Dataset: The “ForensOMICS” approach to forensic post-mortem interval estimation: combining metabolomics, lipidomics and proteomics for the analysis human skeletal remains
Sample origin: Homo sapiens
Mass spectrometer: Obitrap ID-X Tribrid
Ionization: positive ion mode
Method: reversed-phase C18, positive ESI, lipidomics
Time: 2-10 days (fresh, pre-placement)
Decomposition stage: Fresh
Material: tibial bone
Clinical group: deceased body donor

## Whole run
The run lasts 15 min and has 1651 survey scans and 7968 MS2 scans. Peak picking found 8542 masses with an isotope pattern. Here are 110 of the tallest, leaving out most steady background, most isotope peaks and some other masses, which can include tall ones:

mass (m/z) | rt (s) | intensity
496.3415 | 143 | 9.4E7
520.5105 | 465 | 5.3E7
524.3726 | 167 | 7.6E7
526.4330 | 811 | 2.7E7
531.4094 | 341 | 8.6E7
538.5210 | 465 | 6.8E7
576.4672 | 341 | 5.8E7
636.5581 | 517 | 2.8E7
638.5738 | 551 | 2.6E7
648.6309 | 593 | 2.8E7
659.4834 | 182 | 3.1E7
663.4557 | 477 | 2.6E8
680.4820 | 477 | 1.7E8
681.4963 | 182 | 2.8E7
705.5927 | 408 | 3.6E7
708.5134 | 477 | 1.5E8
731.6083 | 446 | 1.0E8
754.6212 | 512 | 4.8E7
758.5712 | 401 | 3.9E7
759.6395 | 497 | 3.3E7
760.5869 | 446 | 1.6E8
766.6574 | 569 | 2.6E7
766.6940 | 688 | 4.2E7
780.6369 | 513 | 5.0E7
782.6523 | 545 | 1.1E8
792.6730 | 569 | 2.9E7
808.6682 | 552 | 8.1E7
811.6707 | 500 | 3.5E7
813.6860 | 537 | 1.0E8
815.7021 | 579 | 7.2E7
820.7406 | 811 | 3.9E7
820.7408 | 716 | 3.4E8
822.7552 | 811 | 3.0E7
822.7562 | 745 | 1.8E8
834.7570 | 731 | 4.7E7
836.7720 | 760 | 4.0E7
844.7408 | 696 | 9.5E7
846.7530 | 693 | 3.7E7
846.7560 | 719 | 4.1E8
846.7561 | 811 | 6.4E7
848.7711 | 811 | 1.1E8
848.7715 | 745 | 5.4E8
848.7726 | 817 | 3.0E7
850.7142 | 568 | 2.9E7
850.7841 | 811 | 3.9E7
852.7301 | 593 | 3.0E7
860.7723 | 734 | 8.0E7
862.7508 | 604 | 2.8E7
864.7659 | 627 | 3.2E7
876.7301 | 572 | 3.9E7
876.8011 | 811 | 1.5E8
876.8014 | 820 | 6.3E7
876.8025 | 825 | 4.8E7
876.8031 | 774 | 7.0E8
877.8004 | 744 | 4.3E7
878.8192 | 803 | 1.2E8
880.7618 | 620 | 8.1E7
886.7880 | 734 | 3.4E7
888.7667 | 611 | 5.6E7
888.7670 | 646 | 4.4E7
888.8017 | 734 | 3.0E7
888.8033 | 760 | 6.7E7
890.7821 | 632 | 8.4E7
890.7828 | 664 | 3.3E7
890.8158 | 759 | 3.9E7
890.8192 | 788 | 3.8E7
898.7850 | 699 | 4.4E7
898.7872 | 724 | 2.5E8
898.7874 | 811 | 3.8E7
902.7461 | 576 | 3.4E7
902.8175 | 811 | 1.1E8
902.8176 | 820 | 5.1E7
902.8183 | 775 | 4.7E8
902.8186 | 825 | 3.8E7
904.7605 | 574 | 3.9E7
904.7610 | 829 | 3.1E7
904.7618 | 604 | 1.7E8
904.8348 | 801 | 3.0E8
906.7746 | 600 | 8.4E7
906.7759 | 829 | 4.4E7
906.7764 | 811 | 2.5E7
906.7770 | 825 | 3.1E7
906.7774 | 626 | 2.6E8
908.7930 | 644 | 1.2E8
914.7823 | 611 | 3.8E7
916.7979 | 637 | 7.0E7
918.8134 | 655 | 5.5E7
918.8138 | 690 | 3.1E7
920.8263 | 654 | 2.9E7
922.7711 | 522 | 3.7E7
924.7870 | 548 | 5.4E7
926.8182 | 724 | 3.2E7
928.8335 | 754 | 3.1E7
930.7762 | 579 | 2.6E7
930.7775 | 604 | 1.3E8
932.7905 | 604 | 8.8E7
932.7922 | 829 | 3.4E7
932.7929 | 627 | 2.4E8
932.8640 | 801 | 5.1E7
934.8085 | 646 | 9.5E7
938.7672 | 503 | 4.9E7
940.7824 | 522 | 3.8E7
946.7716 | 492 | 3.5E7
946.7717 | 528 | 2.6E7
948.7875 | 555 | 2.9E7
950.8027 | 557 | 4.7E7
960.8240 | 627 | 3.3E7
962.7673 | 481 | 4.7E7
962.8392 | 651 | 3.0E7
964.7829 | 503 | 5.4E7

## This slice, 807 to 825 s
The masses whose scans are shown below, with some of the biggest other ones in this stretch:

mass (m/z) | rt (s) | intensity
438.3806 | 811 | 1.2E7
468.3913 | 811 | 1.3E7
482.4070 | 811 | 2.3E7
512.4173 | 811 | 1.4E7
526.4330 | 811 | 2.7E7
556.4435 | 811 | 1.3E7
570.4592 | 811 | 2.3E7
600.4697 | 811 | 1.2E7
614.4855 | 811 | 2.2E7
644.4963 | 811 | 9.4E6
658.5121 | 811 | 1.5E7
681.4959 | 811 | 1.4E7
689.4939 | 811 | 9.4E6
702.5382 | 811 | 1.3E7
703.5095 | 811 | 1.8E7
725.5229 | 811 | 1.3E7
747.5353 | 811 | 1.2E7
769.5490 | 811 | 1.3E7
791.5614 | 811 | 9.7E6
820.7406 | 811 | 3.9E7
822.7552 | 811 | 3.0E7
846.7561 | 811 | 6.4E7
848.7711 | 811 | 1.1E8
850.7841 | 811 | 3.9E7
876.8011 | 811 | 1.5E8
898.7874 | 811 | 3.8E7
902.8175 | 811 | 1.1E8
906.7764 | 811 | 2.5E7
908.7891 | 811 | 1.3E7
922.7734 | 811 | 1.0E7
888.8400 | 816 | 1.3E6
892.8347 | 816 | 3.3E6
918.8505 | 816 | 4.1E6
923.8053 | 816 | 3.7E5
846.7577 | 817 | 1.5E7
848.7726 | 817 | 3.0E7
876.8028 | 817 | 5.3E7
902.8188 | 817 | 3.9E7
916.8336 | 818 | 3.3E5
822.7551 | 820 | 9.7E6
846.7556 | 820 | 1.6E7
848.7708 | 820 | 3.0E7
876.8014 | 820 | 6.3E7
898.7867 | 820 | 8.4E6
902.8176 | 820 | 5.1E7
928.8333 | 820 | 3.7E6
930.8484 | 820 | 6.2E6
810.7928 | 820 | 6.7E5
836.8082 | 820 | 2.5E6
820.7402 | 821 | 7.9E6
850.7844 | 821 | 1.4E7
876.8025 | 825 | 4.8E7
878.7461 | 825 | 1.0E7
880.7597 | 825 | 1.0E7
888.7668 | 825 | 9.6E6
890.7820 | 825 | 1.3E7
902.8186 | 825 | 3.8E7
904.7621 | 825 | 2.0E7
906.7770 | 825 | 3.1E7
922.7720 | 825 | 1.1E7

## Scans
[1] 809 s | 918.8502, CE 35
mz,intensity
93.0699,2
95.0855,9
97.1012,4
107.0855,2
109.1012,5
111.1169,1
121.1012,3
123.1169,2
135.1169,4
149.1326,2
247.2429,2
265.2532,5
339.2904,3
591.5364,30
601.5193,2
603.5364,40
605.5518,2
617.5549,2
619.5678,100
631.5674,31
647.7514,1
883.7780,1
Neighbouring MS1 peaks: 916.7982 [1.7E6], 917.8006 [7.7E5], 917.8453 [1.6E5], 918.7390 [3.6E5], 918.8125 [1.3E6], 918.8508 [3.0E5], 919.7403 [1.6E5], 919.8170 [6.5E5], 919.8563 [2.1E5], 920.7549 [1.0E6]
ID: Ion C58H112NO6+, likely [M+NH4]+ of C58H108O6; structure open. Class: Glycerolipids.
Peak assignments:
  631.5674 = C41H75O4+
  619.5678 = C40H75O4+
  603.5364 = C39H71O4+
  591.5364 = C38H71O4+
  265.2532 = C18H33O+
  109.1012 = C8H13+
  95.0855 = C7H11+

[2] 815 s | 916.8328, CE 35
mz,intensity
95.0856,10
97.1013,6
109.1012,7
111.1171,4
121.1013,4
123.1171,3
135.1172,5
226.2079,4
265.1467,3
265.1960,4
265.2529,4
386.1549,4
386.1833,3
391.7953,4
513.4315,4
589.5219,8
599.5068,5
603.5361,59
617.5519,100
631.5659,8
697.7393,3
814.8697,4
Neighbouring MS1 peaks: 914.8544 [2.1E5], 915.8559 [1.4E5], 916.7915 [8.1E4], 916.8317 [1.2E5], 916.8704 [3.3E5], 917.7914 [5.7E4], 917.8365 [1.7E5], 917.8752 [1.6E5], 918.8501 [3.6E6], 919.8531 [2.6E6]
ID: Level 3: C58H106O6 | [M+NH4]+ | TG 55:3 or isomer.
Peak assignments:
  631.5659 = C41H75O4+
  617.5519 = C40H73O4+
  603.5361 = C39H71O4+
  589.5219 = C38H69O4+
  265.2529 = C18H33O+
  123.1171 = C9H15+
  111.1171 = C8H15+
  109.1012 = C8H13+
  97.1013 = C7H13+
  95.0856 = C7H11+

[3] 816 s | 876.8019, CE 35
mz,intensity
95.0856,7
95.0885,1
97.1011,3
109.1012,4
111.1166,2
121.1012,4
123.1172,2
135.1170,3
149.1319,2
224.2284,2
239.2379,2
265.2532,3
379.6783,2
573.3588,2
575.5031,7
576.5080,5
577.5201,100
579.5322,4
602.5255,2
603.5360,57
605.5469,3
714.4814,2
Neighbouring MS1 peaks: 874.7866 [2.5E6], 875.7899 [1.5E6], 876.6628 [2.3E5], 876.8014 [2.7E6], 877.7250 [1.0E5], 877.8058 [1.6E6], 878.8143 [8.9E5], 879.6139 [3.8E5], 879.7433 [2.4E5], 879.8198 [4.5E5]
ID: Level 3: TG 52:2 | C55H102O6 | [M+NH4]+.
Peak assignments:
  603.5360 = C39H71O4+
  577.5201 = C37H69O4+
  575.5031 = C37H67O4+
  95.0856 = C7H11+

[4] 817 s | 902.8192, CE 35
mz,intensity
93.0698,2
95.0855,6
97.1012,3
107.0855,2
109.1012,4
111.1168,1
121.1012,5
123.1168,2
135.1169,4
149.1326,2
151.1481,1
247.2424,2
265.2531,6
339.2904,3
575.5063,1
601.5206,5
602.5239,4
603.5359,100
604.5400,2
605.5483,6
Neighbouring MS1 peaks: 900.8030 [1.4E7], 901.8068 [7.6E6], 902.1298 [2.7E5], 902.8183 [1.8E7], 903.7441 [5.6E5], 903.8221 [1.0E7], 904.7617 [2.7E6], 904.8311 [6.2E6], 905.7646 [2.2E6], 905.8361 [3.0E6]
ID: Lipid: TG 54:3 (C57H104O6, [M+NH4]+).
Peak assignments:
  605.5483 = C39H73O4+
  603.5359 = C39H71O4+
  601.5206 = C39H69O4+
  265.2531 = C18H33O+
  95.0855 = C7H11+

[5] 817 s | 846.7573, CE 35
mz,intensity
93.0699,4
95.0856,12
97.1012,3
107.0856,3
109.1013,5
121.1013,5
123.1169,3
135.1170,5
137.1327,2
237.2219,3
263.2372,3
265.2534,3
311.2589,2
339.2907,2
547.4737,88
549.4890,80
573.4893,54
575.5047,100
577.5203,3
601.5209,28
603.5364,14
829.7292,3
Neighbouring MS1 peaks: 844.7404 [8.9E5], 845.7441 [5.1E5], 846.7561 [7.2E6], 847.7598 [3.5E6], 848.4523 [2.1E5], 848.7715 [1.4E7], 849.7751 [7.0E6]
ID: [M+NH4]+ of TG 50:3, C53H96O6 (rule-based lipid annotation). Sum composition; the individual chains are not resolved.
Peak assignments:
  603.5364 = C39H71O4+
  601.5209 = C39H69O4+
  575.5047 = C37H67O4+
  573.4893 = C37H65O4+
  549.4890 = C35H65O4+
  547.4737 = C35H63O4+
  109.1013 = C8H13+
  95.0856 = C7H11+

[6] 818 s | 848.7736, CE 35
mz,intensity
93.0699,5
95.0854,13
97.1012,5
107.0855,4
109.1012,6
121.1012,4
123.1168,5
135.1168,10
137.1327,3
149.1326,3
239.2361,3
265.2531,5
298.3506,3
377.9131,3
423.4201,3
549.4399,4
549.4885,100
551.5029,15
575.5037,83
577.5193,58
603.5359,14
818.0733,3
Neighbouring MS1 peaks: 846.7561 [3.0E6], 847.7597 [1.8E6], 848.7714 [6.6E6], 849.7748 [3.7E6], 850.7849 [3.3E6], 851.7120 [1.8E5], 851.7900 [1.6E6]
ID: Lipid: TG 50:2 (C53H98O6, [M+NH4]+).
Peak assignments:
  603.5359 = C39H71O4+
  577.5193 = C37H69O4+
  575.5037 = C37H67O4+
  551.5029 = C35H67O4+
  549.4885 = C35H65O4+
  265.2531 = C18H33O+
  123.1168 = C9H15+
  109.1012 = C8H13+
  107.0855 = C8H11+
  97.1012 = C7H13+
  95.0854 = C7H11+
  93.0699 = C7H9+

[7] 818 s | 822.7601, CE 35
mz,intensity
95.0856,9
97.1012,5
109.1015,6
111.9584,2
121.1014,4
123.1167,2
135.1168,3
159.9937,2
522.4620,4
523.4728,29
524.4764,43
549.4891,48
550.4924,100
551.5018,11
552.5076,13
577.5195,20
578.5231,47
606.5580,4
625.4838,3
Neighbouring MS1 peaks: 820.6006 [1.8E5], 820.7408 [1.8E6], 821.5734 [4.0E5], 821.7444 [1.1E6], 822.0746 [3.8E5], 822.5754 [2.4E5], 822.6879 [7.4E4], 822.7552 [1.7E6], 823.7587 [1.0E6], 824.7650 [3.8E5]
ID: Lipid: TG 48:1 (C51H96O6, [M+NH4]+). Sum composition; the individual chains are not resolved.
Peak assignments:
  577.5195 = C37H69O4+
  551.5018 = C35H67O4+
  549.4891 = C35H65O4+
  523.4728 = C33H63O4+
  109.1015 = C8H13+
  97.1012 = C7H13+
  95.0856 = C7H11+

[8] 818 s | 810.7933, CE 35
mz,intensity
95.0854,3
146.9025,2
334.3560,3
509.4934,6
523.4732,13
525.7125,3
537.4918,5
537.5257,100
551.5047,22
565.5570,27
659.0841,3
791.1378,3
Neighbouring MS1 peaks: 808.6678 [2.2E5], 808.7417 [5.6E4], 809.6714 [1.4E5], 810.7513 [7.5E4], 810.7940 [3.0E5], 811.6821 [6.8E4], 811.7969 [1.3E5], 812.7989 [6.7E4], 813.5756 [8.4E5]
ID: Tentative composition C51H104NO5+.
Peak assignments:
  565.5570 = C37H73O3+
  537.5257 = C35H69O3+
  509.4934 = C33H65O3+

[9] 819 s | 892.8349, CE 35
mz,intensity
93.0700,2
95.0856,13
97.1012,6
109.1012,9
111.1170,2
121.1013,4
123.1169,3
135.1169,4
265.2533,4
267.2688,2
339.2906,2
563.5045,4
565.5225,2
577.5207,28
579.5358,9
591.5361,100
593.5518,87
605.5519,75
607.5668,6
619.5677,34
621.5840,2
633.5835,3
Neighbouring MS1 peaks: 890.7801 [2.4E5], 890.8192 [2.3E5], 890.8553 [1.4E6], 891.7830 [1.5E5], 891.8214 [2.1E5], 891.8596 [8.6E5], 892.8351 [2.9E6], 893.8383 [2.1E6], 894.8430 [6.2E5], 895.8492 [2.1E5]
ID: [M+NH4]+ of TG 53:1, C56H106O6 (rule-based lipid annotation).
Peak assignments:
  619.5677 = C40H75O4+
  607.5668 = C39H75O4+
  605.5519 = C39H73O4+
  593.5518 = C38H73O4+
  591.5361 = C38H71O4+
  579.5358 = C37H71O4+
  577.5207 = C37H69O4+
  265.2533 = C18H33O+
  109.1012 = C8H13+
  97.1012 = C7H13+
  95.0856 = C7H11+

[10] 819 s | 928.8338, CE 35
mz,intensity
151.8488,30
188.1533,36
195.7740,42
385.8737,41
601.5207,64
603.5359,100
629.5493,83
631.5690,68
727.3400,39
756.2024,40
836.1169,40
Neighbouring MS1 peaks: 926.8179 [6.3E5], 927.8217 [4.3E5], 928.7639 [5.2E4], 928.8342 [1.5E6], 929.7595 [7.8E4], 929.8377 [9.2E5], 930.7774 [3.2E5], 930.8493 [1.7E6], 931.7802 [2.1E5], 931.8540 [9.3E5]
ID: Level 3: TG 56:4 | C59H106O6 | [M+NH4]+.
Peak assignments:
  631.5690 = C41H75O4+
  629.5493 = C41H73O4+
  603.5359 = C39H71O4+
  601.5207 = C39H69O4+

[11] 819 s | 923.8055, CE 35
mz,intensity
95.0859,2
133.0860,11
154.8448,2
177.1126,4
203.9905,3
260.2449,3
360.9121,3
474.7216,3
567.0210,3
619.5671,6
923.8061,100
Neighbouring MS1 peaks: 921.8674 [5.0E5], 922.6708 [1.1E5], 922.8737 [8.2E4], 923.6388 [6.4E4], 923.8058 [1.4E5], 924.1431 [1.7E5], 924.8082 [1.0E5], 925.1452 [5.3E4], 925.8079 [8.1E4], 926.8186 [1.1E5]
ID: Appears at about the same time as scan 1, and the two masses fit one molecule, C58H108O6, as [M+NH4]+ there and [M+Na]+ here. So this ion is probably C58H108NaO6+.
Peak assignments:
  923.8061 = C58H108NaO6+ precursor
  619.5671 = C40H75O4+
  95.0859 = C7H11+

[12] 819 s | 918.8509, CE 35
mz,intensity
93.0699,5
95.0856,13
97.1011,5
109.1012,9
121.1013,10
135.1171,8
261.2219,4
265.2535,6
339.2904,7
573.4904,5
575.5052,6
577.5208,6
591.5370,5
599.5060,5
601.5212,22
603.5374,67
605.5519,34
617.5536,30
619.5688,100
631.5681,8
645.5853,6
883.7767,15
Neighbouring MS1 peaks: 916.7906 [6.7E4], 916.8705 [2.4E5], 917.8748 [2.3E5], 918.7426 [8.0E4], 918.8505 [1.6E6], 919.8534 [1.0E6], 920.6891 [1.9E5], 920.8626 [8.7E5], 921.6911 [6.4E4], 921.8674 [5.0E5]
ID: Level 3: TG 55:2 | C58H108O6 | [M+NH4]+. Sum composition; the individual chains are not resolved.
Peak assignments:
  631.5681 = C41H75O4+
  619.5688 = C40H75O4+
  605.5519 = C39H73O4+
  603.5374 = C39H71O4+
  591.5370 = C38H71O4+
  577.5208 = C37H69O4+
  575.5052 = C37H67O4+
  339.2904 = C21H39O3+
  265.2535 = C18H33O+
  261.2219 = C18H29O+
  109.1012 = C8H13+
  97.1011 = C7H13+
  95.0856 = C7H11+
  93.0699 = C7H9+

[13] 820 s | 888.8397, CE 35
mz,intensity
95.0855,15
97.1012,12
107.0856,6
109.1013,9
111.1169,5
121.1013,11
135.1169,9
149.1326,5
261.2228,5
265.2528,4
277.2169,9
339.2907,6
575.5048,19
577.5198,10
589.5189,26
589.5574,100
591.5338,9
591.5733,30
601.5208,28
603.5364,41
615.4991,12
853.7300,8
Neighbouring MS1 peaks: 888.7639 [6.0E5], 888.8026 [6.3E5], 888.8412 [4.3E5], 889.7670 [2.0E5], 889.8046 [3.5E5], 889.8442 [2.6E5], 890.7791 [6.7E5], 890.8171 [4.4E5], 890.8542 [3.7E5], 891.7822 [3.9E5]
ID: Ion C57H110NO5+, likely [M+NH4]+ of C57H106O5; structure open. Class: Glycerolipids.
Peak assignments:
  603.5364 = C39H71O4+
  591.5733 = C39H75O3+
  591.5338 = C38H71O4+
  589.5574 = C39H73O3+
  589.5189 = C38H69O4+
  577.5198 = C37H69O4+
  575.5048 = C37H67O4+
  339.2907 = C21H39O3+
  277.2169 = C18H29O2+
  265.2528 = C18H33O+
  149.1326 = C11H17+
  111.1169 = C8H15+
  109.1013 = C8H13+
  107.0856 = C8H11+
  97.1012 = C7H13+
  95.0855 = C7H11+

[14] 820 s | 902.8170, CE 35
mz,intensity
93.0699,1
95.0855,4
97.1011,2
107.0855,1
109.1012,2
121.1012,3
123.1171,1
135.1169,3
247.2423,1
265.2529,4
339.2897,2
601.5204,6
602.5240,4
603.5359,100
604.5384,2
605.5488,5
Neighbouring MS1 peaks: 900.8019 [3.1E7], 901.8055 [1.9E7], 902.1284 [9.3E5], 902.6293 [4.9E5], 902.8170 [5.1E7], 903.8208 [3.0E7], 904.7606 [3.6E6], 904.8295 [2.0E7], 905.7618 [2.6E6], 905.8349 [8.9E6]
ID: triacylglycerol; TG 54:3; C57H104O6; [M+NH4]+.
Peak assignments:
  605.5488 = C39H73O4+
  603.5359 = C39H71O4+
  601.5204 = C39H69O4+
  95.0855 = C7H11+

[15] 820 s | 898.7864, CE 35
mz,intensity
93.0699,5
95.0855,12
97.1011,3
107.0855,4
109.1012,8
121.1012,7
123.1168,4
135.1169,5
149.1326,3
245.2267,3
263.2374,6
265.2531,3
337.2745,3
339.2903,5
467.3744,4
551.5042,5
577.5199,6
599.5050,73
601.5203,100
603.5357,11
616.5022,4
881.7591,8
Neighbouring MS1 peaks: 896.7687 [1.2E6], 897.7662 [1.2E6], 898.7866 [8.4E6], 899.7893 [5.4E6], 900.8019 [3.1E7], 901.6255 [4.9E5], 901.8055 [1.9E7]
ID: Ion formula C55H105NNaO6+; adduct and structure open. This ion alone may not settle the call.
Peak assignments:
  881.7591 = C55H102NaO6+
  603.5357 = C39H71O4+
  601.5203 = C39H69O4+
  577.5199 = C37H69O4+
  551.5042 = C35H67O4+
  339.2903 = C21H39O3+
  263.2374 = C18H31O+
  109.1012 = C8H13+
  95.0855 = C7H11+
  93.0699 = C7H9+

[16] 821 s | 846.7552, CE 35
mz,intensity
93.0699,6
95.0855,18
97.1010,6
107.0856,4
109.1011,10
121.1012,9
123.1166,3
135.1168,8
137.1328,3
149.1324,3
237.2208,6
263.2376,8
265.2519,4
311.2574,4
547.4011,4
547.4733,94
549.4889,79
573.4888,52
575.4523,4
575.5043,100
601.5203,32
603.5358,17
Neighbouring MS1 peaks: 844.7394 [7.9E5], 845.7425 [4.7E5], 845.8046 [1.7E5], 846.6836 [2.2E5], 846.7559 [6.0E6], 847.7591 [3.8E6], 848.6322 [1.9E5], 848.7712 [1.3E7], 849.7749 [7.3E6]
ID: [M+NH4]+ of TG 50:3, C53H96O6 (rule-based lipid annotation).
Peak assignments:
  603.5358 = C39H71O4+
  601.5203 = C39H69O4+
  575.5043 = C37H67O4+
  573.4888 = C37H65O4+
  549.4889 = C35H65O4+
  547.4733 = C35H63O4+
  311.2574 = C19H35O3+
  265.2519 = C18H33O+
  263.2376 = C18H31O+
  237.2208 = C16H29O+
  109.1011 = C8H13+
  97.1010 = C7H13+
  95.0855 = C7H11+
  93.0699 = C7H9+

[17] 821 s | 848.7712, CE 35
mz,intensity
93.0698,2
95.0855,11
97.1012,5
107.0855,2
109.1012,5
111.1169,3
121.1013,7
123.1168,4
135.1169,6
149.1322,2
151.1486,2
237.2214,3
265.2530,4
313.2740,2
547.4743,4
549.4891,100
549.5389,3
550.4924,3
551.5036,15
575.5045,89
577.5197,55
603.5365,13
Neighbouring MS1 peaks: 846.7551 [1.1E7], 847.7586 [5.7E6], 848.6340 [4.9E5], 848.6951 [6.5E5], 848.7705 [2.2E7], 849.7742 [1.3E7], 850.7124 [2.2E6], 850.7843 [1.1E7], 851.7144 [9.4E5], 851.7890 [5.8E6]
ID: [M+NH4]+ of TG 50:2, C53H98O6 (rule-based lipid annotation).
Peak assignments:
  603.5365 = C39H71O4+
  577.5197 = C37H69O4+
  575.5045 = C37H67O4+
  551.5036 = C35H67O4+
  549.4891 = C35H65O4+
  265.2530 = C18H33O+
  123.1168 = C9H15+
  109.1012 = C8H13+
  97.1012 = C7H13+
  95.0855 = C7H11+

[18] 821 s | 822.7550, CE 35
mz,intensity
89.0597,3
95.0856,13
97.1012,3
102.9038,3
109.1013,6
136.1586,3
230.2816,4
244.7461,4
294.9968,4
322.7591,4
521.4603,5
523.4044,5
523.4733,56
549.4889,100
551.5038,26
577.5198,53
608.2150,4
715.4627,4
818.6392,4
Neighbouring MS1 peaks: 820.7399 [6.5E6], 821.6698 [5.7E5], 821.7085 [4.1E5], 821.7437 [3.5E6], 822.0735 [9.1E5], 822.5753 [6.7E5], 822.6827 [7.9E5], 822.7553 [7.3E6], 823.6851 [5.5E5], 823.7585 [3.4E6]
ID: triacylglycerol; TG 48:1; C51H96O6; [M+NH4]+. Only the total of carbons and double bonds is known.
Peak assignments:
  577.5198 = C37H69O4+
  551.5038 = C35H67O4+
  549.4889 = C35H65O4+
  523.4733 = C33H63O4+
  109.1013 = C8H13+
  95.0856 = C7H11+

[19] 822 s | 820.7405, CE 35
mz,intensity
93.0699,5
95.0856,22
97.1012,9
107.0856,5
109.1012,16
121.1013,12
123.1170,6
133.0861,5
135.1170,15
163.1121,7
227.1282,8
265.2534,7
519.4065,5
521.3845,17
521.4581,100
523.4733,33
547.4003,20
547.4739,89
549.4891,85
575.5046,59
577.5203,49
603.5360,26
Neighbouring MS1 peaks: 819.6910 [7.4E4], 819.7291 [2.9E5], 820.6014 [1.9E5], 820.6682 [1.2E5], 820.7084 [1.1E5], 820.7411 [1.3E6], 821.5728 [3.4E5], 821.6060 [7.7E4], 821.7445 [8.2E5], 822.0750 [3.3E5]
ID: triacylglycerol; TG 48:2; C51H94O6; [M+NH4]+.
Peak assignments:
  603.5360 = C39H71O4+
  577.5203 = C37H69O4+
  575.5046 = C37H67O4+
  549.4891 = C35H65O4+
  547.4739 = C35H63O4+
  523.4733 = C33H63O4+
  521.4581 = C33H61O4+
  265.2534 = C18H33O+
  227.1282 = C12H19O4+
  163.1121 = C11H15O+
  123.1170 = C9H15+
  109.1012 = C8H13+
  107.0856 = C8H11+
  97.1012 = C7H13+
  95.0856 = C7H11+
  93.0699 = C7H9+

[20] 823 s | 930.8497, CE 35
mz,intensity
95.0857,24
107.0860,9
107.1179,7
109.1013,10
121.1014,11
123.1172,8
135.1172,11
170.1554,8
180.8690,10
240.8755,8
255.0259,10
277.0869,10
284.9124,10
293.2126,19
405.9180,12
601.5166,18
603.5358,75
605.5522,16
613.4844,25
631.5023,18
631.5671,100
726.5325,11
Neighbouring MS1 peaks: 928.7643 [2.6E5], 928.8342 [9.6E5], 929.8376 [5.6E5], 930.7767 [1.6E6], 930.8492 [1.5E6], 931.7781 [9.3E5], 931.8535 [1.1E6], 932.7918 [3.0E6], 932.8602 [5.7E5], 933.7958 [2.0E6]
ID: Tentative composition C59H112NO6+.
Peak assignments:
  631.5671 = C41H75O4+
  605.5522 = C39H73O4+
  603.5358 = C39H71O4+
  293.2126 = C18H29O3+
  123.1172 = C9H15+
  109.1013 = C8H13+
  107.0860 = C8H11+
  95.0857 = C7H11+

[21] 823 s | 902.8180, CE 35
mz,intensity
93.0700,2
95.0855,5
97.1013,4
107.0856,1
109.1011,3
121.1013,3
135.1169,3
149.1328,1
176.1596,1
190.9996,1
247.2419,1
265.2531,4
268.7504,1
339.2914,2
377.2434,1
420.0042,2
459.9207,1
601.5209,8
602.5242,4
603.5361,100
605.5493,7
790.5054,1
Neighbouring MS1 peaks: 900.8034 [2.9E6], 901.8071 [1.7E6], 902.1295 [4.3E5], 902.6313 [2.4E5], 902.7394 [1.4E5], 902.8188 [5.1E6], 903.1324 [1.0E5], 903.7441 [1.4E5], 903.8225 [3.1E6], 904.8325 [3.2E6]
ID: Level 3: TG 54:3 | C57H104O6 | [M+NH4]+.
Peak assignments:
  605.5493 = C39H73O4+
  603.5361 = C39H71O4+
  601.5209 = C39H69O4+
  95.0855 = C7H11+

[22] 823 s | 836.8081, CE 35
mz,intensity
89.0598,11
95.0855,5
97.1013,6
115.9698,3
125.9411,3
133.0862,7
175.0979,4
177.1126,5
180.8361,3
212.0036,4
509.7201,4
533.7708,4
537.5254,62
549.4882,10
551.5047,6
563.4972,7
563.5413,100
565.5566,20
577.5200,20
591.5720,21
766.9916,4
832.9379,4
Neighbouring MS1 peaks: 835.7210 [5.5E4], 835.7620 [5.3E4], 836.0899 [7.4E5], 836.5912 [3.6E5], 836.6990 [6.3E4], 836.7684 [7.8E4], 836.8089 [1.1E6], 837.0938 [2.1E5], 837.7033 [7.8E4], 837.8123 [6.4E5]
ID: Tentative composition C53H106NO5+.
Peak assignments:
  591.5720 = C39H75O3+
  565.5566 = C37H73O3+
  563.5413 = C37H71O3+
  551.5047 = C35H67O4+
  537.5254 = C35H69O3+
  97.1013 = C7H13+
  95.0855 = C7H11+

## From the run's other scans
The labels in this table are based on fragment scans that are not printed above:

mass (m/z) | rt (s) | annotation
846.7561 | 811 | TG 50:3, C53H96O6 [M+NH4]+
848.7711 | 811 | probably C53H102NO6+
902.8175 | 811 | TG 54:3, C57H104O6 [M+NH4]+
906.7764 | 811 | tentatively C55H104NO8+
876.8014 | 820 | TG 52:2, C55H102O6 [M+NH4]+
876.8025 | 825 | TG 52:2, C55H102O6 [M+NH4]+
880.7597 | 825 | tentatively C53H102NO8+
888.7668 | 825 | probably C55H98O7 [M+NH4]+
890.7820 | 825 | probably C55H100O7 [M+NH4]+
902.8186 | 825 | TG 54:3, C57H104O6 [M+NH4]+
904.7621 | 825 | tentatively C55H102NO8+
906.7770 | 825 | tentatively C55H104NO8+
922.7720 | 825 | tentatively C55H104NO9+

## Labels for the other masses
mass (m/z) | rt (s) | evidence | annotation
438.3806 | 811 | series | likely an ethoxylated polymer, one of a series with steps of C2H4O
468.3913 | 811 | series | likely an ethoxylated polymer, one of a series with steps of C2H4O
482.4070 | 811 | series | likely an ethoxylated polymer, one of a series with steps of C2H4O
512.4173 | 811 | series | likely an ethoxylated polymer, one of a series with steps of C2H4O
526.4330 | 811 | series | likely an ethoxylated polymer, one of a series with steps of C2H4O
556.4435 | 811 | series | likely an ethoxylated polymer, one of a series with steps of C2H4O
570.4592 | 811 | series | likely an ethoxylated polymer, one of a series with steps of C2H4O
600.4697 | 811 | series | likely an ethoxylated polymer, one of a series with steps of C2H4O
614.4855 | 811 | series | likely an ethoxylated polymer, one of a series with steps of C2H4O
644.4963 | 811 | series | likely an ethoxylated polymer, one of a series with steps of C2H4O
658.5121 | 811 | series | likely an ethoxylated polymer, one of a series with steps of C2H4O
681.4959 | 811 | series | likely an ethoxylated polymer, one of a series with steps of C2H4O
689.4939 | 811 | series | likely an ethoxylated polymer, one of a series with steps of C2H4O
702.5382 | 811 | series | likely an ethoxylated polymer, one of a series with steps of C2H4O
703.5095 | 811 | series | likely an ethoxylated polymer, one of a series with steps of C2H4O
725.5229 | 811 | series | likely an ethoxylated polymer, one of a series with steps of C2H4O
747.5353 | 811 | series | likely an ethoxylated polymer, one of a series with steps of C2H4O
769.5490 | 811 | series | likely an ethoxylated polymer, one of a series with steps of C2H4O
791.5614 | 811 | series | likely an ethoxylated polymer, one of a series with steps of C2H4O
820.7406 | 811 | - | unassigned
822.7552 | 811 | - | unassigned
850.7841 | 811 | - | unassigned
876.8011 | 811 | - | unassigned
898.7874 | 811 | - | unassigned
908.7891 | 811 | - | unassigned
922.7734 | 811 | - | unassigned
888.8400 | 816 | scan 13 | probably C57H106O5 [M+NH4]+
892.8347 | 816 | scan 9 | TG 53:1, C56H106O6 [M+NH4]+
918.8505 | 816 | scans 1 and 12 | TG 55:2, C58H108O6 [M+NH4]+
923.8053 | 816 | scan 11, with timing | probably [M+Na]+ of the molecule that gives 918.8505 (TG 55:2)
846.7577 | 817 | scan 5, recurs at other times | TG 50:3, C53H96O6 [M+NH4]+ (perhaps background, or a peak's tail)
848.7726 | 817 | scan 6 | TG 50:2, C53H98O6 [M+NH4]+
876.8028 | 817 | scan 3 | TG 52:2, C55H102O6 [M+NH4]+
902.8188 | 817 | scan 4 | TG 54:3, C57H104O6 [M+NH4]+
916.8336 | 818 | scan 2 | tentatively TG 55:3 or an isomer, C58H106O6 [M+NH4]+
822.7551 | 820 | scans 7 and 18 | TG 48:1, C51H96O6 [M+NH4]+
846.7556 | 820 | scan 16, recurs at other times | TG 50:3, C53H96O6 [M+NH4]+ (perhaps background, or a peak's tail)
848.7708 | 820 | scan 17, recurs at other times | TG 50:2, C53H98O6 [M+NH4]+ (perhaps background, or a peak's tail)
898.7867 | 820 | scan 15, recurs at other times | probably C55H105NNaO6+ (perhaps background, or a peak's tail)
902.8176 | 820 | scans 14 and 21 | TG 54:3, C57H104O6 [M+NH4]+
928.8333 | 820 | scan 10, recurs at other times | TG 56:4, C59H106O6 [M+NH4]+ (perhaps background, or a peak's tail)
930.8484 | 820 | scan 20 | tentatively C59H112NO6+
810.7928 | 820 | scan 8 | tentatively C51H104NO5+
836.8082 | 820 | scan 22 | tentatively C53H106NO5+
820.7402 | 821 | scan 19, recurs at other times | TG 48:2, C51H94O6 [M+NH4]+ (perhaps background, or a peak's tail)
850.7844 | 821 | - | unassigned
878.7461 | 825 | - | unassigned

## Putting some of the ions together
- At 816 s, 2 masses probably come from one molecule, TG 55:2 (C58H108O6): 918.8505 [M+NH4]+ and 923.8053 [M+Na]+.